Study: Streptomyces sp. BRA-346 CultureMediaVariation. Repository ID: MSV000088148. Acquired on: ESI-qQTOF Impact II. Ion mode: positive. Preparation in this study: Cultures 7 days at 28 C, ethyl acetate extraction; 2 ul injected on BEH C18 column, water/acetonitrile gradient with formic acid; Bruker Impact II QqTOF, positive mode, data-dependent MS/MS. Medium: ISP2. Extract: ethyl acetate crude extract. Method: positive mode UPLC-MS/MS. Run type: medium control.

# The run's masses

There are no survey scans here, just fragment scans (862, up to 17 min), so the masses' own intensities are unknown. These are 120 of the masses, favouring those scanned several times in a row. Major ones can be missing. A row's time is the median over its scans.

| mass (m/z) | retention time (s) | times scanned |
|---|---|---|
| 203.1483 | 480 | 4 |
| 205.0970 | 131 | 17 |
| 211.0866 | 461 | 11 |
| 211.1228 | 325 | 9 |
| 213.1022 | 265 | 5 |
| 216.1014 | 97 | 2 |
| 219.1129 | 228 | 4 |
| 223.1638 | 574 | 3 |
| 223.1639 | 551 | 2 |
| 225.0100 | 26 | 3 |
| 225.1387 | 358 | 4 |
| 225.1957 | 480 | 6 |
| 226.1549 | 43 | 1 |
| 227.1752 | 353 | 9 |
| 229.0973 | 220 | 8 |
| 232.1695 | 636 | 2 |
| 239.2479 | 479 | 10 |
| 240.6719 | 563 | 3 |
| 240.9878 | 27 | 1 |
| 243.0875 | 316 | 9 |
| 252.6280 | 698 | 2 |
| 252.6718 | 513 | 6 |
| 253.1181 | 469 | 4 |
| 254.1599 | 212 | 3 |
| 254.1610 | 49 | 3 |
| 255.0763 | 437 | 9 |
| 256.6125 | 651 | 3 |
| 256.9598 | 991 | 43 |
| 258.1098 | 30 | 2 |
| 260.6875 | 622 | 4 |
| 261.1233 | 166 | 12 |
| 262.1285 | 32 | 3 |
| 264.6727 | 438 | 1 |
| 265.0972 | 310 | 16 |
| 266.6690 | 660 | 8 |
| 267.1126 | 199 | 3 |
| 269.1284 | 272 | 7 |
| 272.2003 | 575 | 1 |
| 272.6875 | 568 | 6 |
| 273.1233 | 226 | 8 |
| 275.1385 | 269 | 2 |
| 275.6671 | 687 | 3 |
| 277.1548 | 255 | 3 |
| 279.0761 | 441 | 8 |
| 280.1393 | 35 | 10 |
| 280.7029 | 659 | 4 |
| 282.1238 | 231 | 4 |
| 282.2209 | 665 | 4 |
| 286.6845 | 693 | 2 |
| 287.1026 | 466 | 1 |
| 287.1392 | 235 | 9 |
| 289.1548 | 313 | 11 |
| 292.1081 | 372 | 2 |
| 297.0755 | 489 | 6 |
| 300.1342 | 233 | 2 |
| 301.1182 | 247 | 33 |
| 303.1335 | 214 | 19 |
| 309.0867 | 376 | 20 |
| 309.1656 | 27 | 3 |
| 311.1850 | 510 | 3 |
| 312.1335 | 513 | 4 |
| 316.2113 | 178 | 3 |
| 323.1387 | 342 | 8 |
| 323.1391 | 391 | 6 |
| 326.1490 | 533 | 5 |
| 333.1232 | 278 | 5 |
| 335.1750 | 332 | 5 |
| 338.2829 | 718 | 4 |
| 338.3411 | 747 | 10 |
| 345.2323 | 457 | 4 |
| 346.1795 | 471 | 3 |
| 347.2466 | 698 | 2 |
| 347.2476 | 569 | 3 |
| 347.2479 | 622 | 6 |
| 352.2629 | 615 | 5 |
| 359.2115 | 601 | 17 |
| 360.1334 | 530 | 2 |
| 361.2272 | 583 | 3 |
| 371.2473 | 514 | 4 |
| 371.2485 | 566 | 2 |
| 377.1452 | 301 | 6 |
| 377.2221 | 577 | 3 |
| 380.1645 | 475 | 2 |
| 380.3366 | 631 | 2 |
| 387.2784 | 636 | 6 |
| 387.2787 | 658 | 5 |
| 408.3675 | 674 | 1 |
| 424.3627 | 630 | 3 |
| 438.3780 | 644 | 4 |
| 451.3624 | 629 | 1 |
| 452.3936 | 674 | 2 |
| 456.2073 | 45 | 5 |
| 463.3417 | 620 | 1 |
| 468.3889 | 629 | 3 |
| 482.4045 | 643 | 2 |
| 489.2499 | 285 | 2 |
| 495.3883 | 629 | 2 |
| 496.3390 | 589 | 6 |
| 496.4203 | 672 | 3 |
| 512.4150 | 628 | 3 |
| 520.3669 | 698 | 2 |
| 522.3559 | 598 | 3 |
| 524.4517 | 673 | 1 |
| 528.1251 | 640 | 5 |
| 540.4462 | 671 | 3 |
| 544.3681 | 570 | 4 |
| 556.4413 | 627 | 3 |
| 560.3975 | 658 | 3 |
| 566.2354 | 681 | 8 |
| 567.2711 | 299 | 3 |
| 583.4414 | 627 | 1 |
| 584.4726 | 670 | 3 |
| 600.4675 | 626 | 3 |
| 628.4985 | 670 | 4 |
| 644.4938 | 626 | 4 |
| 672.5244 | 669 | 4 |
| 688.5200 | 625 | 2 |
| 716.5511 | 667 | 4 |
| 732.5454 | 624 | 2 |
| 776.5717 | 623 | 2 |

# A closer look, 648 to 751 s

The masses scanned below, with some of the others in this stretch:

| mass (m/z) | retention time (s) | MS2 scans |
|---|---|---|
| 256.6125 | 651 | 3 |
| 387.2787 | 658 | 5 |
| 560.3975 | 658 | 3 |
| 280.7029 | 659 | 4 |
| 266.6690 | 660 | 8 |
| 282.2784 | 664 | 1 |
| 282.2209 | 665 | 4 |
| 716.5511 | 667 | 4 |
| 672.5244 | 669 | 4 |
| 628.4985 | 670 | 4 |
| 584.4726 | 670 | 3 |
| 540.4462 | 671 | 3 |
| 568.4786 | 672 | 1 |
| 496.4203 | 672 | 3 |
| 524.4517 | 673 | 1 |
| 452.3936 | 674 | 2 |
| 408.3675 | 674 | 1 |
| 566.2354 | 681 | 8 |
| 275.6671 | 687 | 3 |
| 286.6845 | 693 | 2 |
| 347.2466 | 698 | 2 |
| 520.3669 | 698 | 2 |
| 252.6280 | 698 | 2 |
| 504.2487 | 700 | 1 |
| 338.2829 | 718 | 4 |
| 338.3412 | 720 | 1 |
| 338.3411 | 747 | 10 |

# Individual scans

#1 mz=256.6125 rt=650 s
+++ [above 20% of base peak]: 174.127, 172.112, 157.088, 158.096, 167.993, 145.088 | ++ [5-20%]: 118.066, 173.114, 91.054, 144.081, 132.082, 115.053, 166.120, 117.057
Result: No annotation.

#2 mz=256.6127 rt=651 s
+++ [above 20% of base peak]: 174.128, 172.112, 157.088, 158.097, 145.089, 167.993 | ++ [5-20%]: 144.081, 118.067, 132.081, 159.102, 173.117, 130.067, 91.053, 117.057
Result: Unknown.

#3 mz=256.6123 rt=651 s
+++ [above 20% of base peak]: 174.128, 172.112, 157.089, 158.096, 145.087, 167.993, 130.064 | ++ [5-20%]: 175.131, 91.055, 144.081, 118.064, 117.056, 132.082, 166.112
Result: Unassigned.

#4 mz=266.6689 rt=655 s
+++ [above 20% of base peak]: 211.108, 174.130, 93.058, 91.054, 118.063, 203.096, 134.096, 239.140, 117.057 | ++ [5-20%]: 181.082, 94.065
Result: No annotation.

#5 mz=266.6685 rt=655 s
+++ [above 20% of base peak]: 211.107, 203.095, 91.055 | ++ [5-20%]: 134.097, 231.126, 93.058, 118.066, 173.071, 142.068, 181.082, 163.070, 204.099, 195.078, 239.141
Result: Not annotated.

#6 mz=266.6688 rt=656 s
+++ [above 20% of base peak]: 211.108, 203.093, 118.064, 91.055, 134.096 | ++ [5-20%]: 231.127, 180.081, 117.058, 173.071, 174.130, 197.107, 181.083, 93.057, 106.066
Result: No confident match or formula.

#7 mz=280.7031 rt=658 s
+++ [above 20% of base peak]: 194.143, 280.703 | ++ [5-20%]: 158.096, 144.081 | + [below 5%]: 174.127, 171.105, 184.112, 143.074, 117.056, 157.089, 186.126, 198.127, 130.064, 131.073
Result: Unknown.

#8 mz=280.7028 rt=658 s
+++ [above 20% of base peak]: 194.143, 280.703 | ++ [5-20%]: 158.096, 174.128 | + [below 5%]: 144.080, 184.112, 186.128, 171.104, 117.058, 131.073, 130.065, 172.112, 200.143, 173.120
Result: Not annotated.

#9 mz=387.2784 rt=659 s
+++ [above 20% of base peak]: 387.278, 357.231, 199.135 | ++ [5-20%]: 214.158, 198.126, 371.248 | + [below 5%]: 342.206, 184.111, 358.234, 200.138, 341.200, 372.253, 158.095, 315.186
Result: Ranked ion formulas (unconfirmed): C27H35N2+, score 0.34.

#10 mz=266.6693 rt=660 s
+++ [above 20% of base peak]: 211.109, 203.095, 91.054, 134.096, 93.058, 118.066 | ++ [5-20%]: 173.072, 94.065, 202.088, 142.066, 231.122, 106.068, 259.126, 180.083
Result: No annotation.

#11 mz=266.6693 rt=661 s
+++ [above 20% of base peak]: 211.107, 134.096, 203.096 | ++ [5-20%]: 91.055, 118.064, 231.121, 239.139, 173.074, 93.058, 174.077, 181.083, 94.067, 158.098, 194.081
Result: No confident match or formula.

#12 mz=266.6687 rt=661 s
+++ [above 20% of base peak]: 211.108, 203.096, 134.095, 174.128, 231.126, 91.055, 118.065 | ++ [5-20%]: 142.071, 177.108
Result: Unknown.

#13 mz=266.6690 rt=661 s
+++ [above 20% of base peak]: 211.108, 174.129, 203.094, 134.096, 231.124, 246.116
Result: No confident match or formula.

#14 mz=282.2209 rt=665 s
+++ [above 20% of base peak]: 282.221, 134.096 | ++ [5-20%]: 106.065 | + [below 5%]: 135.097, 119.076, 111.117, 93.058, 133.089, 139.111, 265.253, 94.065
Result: [M+H]+ of C20H27N; best candidate, uncertain: N-phenyl-4-(2,4,4-trimethylpentan-2-yl)aniline, CC(C)(C)CC(C)(C)c1ccc(Nc2ccccc2)cc1. Class: Benzene and substituted derivatives.
Annotated peaks: 106.065 C7H8N+; 134.096 C9H12N+; 282.221 precursor
Structure candidates for C20H27N [M+H]+, most likely first: N-phenyl-4-(2,4,4-trimethylpentan-2-yl)aniline, CC(C)(C)CC(C)(C)c1ccc(Nc2ccccc2)cc1: 55%; DBDPA, CC(C)(C)c1ccc(Nc2ccc(C(C)(C)C)cc2)cc1: 10%; 4-(2-methylheptan-2-yl)-N-phenylaniline, CCCCCC(C)(C)c1ccc(Nc2ccccc2)cc1: 6%; something else: 29%

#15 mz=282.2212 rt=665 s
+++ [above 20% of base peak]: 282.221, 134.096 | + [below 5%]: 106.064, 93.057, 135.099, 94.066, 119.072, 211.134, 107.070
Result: [M+H]+ of C20H27N; best candidate, uncertain: N-phenyl-4-(2,4,4-trimethylpentan-2-yl)aniline, CC(C)(C)CC(C)(C)c1ccc(Nc2ccccc2)cc1. Class: Benzene and substituted derivatives.
Annotated peaks: 134.096 C9H12N+; 282.221 precursor
Structure candidates for C20H27N [M+H]+, most likely first: N-phenyl-4-(2,4,4-trimethylpentan-2-yl)aniline, CC(C)(C)CC(C)(C)c1ccc(Nc2ccccc2)cc1: 56%; DBDPA, CC(C)(C)c1ccc(Nc2ccc(C(C)(C)C)cc2)cc1: 10%; 4-(2-methylheptan-2-yl)-N-phenylaniline, CCCCCC(C)(C)c1ccc(Nc2ccccc2)cc1: 6%; something else: 28%

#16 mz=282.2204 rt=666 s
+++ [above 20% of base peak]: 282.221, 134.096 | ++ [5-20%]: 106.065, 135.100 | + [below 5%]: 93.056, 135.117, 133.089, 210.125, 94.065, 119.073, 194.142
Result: [M+H]+ of C20H27N; best candidate, uncertain: N-phenyl-4-(2,4,4-trimethylpentan-2-yl)aniline, CC(C)(C)CC(C)(C)c1ccc(Nc2ccccc2)cc1. Class: Benzene and substituted derivatives.
Annotated peaks: 94.065 C6H8N+; 106.065 C7H8N+; 134.096 C9H12N+; 135.117 C10H15+; 282.221 precursor
Structure candidates for C20H27N [M+H]+, most likely first: N-phenyl-4-(2,4,4-trimethylpentan-2-yl)aniline, CC(C)(C)CC(C)(C)c1ccc(Nc2ccccc2)cc1: 55%; DBDPA, CC(C)(C)c1ccc(Nc2ccc(C(C)(C)C)cc2)cc1: 10%; 4-(2-methylheptan-2-yl)-N-phenylaniline, CCCCCC(C)(C)c1ccc(Nc2ccccc2)cc1: 6%; something else: 29%

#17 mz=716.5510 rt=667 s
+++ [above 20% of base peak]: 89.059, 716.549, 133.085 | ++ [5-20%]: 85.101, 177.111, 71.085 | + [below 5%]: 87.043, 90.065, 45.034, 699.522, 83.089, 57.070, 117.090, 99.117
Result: [M+NH4]+ of C36H74O12; a weak lead is CCCCCCCCCCCCCCOCCOCCOCCOCCOCCOCCOCCOCCOCCOCCOCCO or something close to it. Class: Organooxygen compounds.
Annotated peaks: 71.085 C5H11+; 85.101 C6H13+; 87.043 C4H7O2+; 89.059 C4H9O2+; 716.549 precursor

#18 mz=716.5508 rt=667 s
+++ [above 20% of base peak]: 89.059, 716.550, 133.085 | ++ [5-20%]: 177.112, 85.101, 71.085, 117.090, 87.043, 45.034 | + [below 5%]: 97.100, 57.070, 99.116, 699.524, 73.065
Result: [M+NH4]+ of C36H74O12; a weak lead is CCCCCCCCCCCCCCOCCOCCOCCOCCOCCOCCOCCOCCOCCOCCOCCO or something close to it. Class: Organooxygen compounds.
Annotated peaks: 45.034 C2H5O+; 57.070 C4H9+; 71.085 C5H11+; 85.101 C6H13+; 87.043 C4H7O2+; 89.059 C4H9O2+; 117.090 C6H13O2+; 133.085 C6H13O3+; 177.112 C8H17O4+; 716.550 precursor

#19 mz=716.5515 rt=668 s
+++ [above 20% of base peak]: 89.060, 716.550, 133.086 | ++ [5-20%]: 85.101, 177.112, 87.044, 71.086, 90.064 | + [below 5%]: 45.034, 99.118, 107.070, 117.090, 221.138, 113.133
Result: [M+NH4]+ of C36H74O12; a weak lead is CCCCCCCCCCCCCCOCCOCCOCCOCCOCCOCCOCCOCCOCCOCCOCCO or something close to it. Class: Organooxygen compounds.
Annotated peaks: 45.034 C2H5O+; 71.086 C5H11+; 85.101 C6H13+; 87.044 C4H7O2+; 89.060 C4H9O2+; 99.118 C7H15+; 107.070 C4H11O3+; 117.090 C6H13O2+; 133.086 C6H13O3+; 177.112 C8H17O4+; 716.550 precursor

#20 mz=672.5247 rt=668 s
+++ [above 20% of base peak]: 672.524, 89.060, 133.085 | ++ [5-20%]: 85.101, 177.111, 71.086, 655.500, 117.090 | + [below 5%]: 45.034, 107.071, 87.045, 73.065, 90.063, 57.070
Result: Likely formula C34H70O11 ([M+NH4]+, ion C34H74NO11+). Class: Organooxygen compounds.
Annotated peaks: 45.034 C2H5O+; 57.070 C4H9+; 71.086 C5H11+; 73.065 C4H9O+; 85.101 C6H13+; 87.045 C4H7O2+; 89.060 C4H9O2+; 107.071 C4H11O3+; 117.090 C6H13O2+; 133.085 C6H13O3+; 655.500 C34H71O11+ loss of NH3; 672.524 precursor
Structure candidates for C34H70O11 [M+NH4]+, most likely first: CCCCCCCCCCCCCCOCCOCCOCCOCCOCCOCCOCCOCCOCCOCCO: 50%; something else: 50%

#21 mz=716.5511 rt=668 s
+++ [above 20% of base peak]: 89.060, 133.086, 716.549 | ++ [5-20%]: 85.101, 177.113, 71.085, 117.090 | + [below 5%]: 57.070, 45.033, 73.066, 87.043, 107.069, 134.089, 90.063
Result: [M+NH4]+ of C36H74O12; a weak lead is CCCCCCCCCCCCCCOCCOCCOCCOCCOCCOCCOCCOCCOCCOCCOCCO or something close to it. Class: Organooxygen compounds.
Annotated peaks: 45.033 C2H5O+; 57.070 C4H9+; 71.085 C5H11+; 85.101 C6H13+; 89.060 C4H9O2+; 117.090 C6H13O2+; 133.086 C6H13O3+; 177.113 C8H17O4+; 716.549 precursor

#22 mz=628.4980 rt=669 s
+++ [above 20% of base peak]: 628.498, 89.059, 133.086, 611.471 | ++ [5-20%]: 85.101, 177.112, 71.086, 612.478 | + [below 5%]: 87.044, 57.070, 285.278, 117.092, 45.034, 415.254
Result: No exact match. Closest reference: Polidocanol, CCCCCCCCCCCCOCCOCCOCCOCCOCCOCCOCCOCCOCCO ([M+NH4]+ 600.4681), shifted by +28.0313 (+C2H4). Ion C32H70NO10+, neutral C32H66O10. Likely change: C2H4 more (chain two carbons longer, or two methyls). The link is tentative.
Annotated peaks: 45.034 C2H5O+; 57.070 C4H9+; 71.086 C5H11+; 85.101 C6H13+; 87.044 C4H7O2+; 89.059 C4H9O2+; 117.092 C6H13O2+; 133.086 C6H13O3+; 177.112 C8H17O4+; 285.278 C18H37O2+; 415.254 C18H39O10+; 611.471 C32H67O10+ loss of NH3; 628.498 precursor

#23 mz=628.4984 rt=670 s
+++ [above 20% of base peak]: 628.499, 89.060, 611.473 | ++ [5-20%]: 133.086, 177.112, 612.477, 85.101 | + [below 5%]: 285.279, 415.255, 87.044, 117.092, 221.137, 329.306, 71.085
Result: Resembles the [M+NH4]+ spectrum of Polidocanol (CCCCCCCCCCCCOCCOCCOCCOCCOCCOCCOCCOCCOCCO, m/z 600.4681); the precursor differs by +C2H4. That gives C32H66O10 ([M+NH4]+). The formula is firmer than the structure.
Annotated peaks: 71.085 C5H11+; 85.101 C6H13+; 87.044 C4H7O2+; 89.060 C4H9O2+; 117.092 C6H13O2+; 133.086 C6H13O3+; 177.112 C8H17O4+; 221.137 C10H21O5+; 285.279 C18H37O2+; 329.306 C20H41O3+; 415.255 C18H39O10+; 611.473 C32H67O10+ loss of NH3; 628.499 precursor

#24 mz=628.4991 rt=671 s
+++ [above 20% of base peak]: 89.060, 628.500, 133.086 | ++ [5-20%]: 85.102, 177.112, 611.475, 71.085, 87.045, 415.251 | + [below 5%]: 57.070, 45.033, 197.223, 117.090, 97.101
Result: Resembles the [M+NH4]+ spectrum of Polidocanol (CCCCCCCCCCCCOCCOCCOCCOCCOCCOCCOCCOCCOCCO, m/z 600.4681); the precursor differs by +C2H4. Formula C32H66O10, [M+NH4]+. Suggests C2H4 more (chain two carbons longer, or two methyls). Treat the relationship as a lead only.
Annotated peaks: 45.033 C2H5O+; 57.070 C4H9+; 71.085 C5H11+; 85.102 C6H13+; 87.045 C4H7O2+; 89.060 C4H9O2+; 97.101 C7H13+; 117.090 C6H13O2+; 133.086 C6H13O3+; 177.112 C8H17O4+; 611.475 C32H67O10+ loss of NH3; 628.500 precursor

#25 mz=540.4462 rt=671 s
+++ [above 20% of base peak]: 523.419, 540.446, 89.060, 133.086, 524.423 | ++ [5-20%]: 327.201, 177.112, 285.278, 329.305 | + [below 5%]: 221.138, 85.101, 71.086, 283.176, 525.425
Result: Likely formula C28H58O8 ([M+NH4]+, ion C28H62NO8+). Class: Organooxygen compounds.
Annotated peaks: 85.101 C6H13+; 285.278 C18H37O2+; 327.201 C14H31O8+; 523.419 C28H59O8+ loss of NH3; 540.446 precursor
Structure candidates for C28H58O8 [M+NH4]+, most likely first: CCCCCCCCCCCCCCOCCOCCOCCOCCOCCOCCOCCO: 52%; something else: 48%

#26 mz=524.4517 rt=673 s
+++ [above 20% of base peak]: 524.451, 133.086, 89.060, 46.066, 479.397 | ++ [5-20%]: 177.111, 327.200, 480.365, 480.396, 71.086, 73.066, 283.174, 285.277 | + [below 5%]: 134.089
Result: Likely formula C28H58O7 ([M+NH4]+, ion C28H62NO7+).
Annotated peaks: 71.086 C5H11+; 73.066 C4H9O+; 283.174 C12H27O7+; 479.397 C26H55O7+ loss of C2H7N; 524.451 precursor
Structure candidates for C28H58O7 [M+NH4]+, most likely first: CCCCCCCCCCCCCCCCOCCOCCOCCOCCOCCOCCO: 50%; something else: 50%

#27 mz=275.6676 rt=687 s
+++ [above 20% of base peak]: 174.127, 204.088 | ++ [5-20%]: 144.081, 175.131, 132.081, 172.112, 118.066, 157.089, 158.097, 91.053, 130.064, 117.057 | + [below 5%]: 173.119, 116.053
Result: Not annotated.

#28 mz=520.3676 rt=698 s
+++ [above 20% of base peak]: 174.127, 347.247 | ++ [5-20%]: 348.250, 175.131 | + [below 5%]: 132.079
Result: Ion formula C36H46N3+; adduct and structure open.
Annotated peaks: 174.127 C12H16N+; 347.247 C24H31N2+

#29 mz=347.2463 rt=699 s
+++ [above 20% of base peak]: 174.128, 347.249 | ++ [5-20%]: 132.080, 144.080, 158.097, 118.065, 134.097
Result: Ion formula C24H31N2+; adduct and structure open. May be an in-source fragment.
Annotated peaks: 118.065 C8H8N+; 132.080 C9H10N+; 134.097 C9H12N+; 144.080 C10H10N+; 158.097 C11H12N+; 174.128 C12H16N+; 347.249 precursor

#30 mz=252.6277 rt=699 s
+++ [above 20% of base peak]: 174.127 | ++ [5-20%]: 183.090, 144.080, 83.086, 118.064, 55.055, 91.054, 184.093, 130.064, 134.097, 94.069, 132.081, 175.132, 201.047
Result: Unknown.

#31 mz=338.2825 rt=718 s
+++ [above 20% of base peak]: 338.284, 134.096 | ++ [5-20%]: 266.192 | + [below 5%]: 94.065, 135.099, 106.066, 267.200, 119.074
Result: [M+H]+ of C24H35N, probably CC(C)(C)CC(C)(C)c1ccc(Nc2ccc(C(C)(C)C)cc2)cc1. Class: Benzene and substituted derivatives.
Annotated peaks: 94.065 C6H8N+; 106.066 C7H8N+; 134.096 C9H12N+; 266.192 C19H24N+ loss of C5H12; 338.284 precursor
Structure candidates for C24H35N [M+H]+, most likely first: CC(C)(C)CC(C)(C)c1ccc(Nc2ccc(C(C)(C)C)cc2)cc1: 74%; something else: 26%

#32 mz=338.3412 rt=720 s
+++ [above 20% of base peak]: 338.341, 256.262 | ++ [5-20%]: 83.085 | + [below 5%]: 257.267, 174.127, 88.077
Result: Tentative composition C22H44NO+. This scan alone may not settle the call.

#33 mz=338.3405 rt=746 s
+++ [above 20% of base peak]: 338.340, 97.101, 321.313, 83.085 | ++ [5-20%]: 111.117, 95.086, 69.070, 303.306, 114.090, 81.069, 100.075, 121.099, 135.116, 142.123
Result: Likely formula C22H43NO ([M+H]+, ion C22H44NO+). Class: Fatty Acyls.
Annotated peaks: 69.070 C5H9+; 83.085 C6H11+; 95.086 C7H11+; 97.101 C7H13+; 100.075 C5H10NO+; 111.117 C8H15+; 135.116 C10H15+; 142.123 C8H16NO+; 303.306 C22H39+ loss of H2O + NH3; 338.340 precursor

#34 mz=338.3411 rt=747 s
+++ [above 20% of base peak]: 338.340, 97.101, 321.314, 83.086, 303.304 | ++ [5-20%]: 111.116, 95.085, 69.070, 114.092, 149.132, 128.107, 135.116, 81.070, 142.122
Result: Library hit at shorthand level: FA 22:1 amide | C22H43NO | [M+H]+. (fatty acid amide).
Annotated peaks: 69.070 C5H9+; 81.070 C6H9+; 83.086 C6H11+; 95.085 C7H11+; 97.101 C7H13+; 111.116 C8H15+; 114.092 C6H12NO+; 128.107 C7H14NO+; 135.116 C10H15+; 142.122 C8H16NO+; 149.132 C11H17+; 303.304 C22H39+ loss of H2O + NH3; 321.314 C22H41O+ loss of NH3; 338.340 precursor

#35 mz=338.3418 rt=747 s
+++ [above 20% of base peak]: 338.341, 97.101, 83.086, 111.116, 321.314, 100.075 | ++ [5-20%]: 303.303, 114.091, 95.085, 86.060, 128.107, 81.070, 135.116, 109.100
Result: Likely formula C22H43NO ([M+H]+, ion C22H44NO+). Class: Fatty Acyls.
Annotated peaks: 81.070 C6H9+; 83.086 C6H11+; 86.060 C4H8NO+; 95.085 C7H11+; 97.101 C7H13+; 100.075 C5H10NO+; 109.100 C8H13+; 111.116 C8H15+; 114.091 C6H12NO+; 128.107 C7H14NO+; 135.116 C10H15+; 321.314 C22H41O+ loss of NH3; 338.341 precursor

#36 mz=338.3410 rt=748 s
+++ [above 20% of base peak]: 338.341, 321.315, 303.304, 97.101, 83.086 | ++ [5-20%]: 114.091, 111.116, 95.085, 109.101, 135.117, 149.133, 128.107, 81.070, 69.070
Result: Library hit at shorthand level: FA 22:1 amide | C22H43NO | [M+H]+. Belongs to fatty acid amide.
Annotated peaks: 69.070 C5H9+; 81.070 C6H9+; 83.086 C6H11+; 95.085 C7H11+; 97.101 C7H13+; 109.101 C8H13+; 111.116 C8H15+; 114.091 C6H12NO+; 128.107 C7H14NO+; 135.117 C10H15+; 149.133 C11H17+; 303.304 C22H39+ loss of H2O + NH3; 321.315 C22H41O+ loss of NH3; 338.341 precursor

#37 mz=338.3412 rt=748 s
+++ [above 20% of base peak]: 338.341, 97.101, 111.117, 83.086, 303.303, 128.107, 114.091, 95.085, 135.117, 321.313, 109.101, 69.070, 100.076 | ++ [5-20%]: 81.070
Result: Likely formula C22H43NO ([M+H]+, ion C22H44NO+). Class: Fatty Acyls.
Annotated peaks: 69.070 C5H9+; 81.070 C6H9+; 83.086 C6H11+; 95.085 C7H11+; 97.101 C7H13+; 100.076 C5H10NO+; 109.101 C8H13+; 111.117 C8H15+; 114.091 C6H12NO+; 128.107 C7H14NO+; 135.117 C10H15+; 303.303 C22H39+ loss of H2O + NH3; 338.341 precursor

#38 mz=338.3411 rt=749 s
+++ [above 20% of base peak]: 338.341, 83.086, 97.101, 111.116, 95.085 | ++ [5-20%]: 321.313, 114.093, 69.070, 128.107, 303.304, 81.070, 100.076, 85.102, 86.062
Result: Ion formula C22H44NO+; adduct and structure open.
Annotated peaks: 69.070 C5H9+; 81.070 C6H9+; 83.086 C6H11+; 85.102 C6H13+; 95.085 C7H11+; 97.101 C7H13+; 100.076 C5H10NO+; 128.107 C7H14NO+; 303.304 C22H39+ loss of H2O + NH3; 338.341 precursor

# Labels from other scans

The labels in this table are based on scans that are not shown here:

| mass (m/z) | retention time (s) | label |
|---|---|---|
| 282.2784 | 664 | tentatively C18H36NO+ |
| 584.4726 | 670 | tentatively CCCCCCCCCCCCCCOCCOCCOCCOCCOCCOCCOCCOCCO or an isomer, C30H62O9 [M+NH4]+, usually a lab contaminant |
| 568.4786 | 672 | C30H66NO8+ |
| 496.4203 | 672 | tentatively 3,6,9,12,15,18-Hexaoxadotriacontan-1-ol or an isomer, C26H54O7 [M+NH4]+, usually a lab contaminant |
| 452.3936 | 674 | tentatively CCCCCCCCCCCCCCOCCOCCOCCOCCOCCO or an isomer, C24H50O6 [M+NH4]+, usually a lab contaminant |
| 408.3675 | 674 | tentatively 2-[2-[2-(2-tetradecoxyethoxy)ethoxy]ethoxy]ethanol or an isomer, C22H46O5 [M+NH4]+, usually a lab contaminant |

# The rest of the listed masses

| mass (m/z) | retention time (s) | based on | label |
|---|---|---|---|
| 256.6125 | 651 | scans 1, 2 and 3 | unassigned |
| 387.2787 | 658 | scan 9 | unassigned |
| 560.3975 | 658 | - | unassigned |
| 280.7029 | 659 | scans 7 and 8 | unassigned |
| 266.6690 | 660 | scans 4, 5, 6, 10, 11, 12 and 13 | unassigned |
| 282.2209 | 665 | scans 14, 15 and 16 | tentatively N-phenyl-4-(2,4,4-trimethylpentan-2-yl)aniline, C20H27N [M+H]+, usually a lab contaminant |
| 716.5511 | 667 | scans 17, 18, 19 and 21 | tentatively CCCCCCCCCCCCCCOCCOCCOCCOCCOCCOCCOCCOCCOCCOCCOCCO or an isomer, C36H74O12 [M+NH4]+, usually a lab contaminant |
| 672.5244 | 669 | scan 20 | probably C34H70O11 [M+NH4]+, in a PEG-type series, so probably a contaminant |
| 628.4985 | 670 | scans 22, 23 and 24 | probably C32H66O10 [M+NH4]+, in a PEG-type series, so probably a contaminant |
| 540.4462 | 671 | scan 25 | probably C28H58O8 [M+NH4]+, in a PEG-type series, so probably a contaminant |
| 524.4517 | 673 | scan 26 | probably C28H58O7 [M+NH4]+ |
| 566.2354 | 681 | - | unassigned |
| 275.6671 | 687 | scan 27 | unassigned |
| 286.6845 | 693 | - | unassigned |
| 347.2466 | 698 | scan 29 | probably C24H31N2+ |
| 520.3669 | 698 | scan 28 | C36H46N3+ |
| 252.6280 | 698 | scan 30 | unassigned |
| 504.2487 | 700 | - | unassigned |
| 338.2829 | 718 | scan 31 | likely CC(C)(C)CC(C)(C)c1ccc(Nc2ccc(C(C)(C)C)cc2)cc1, C24H35N [M+H]+, usually a lab contaminant |
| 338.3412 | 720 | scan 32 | tentatively C22H44NO+ |
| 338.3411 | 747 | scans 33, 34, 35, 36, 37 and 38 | putatively FA 22:1 amide, C22H43NO [M+H]+, usually a lab contaminant |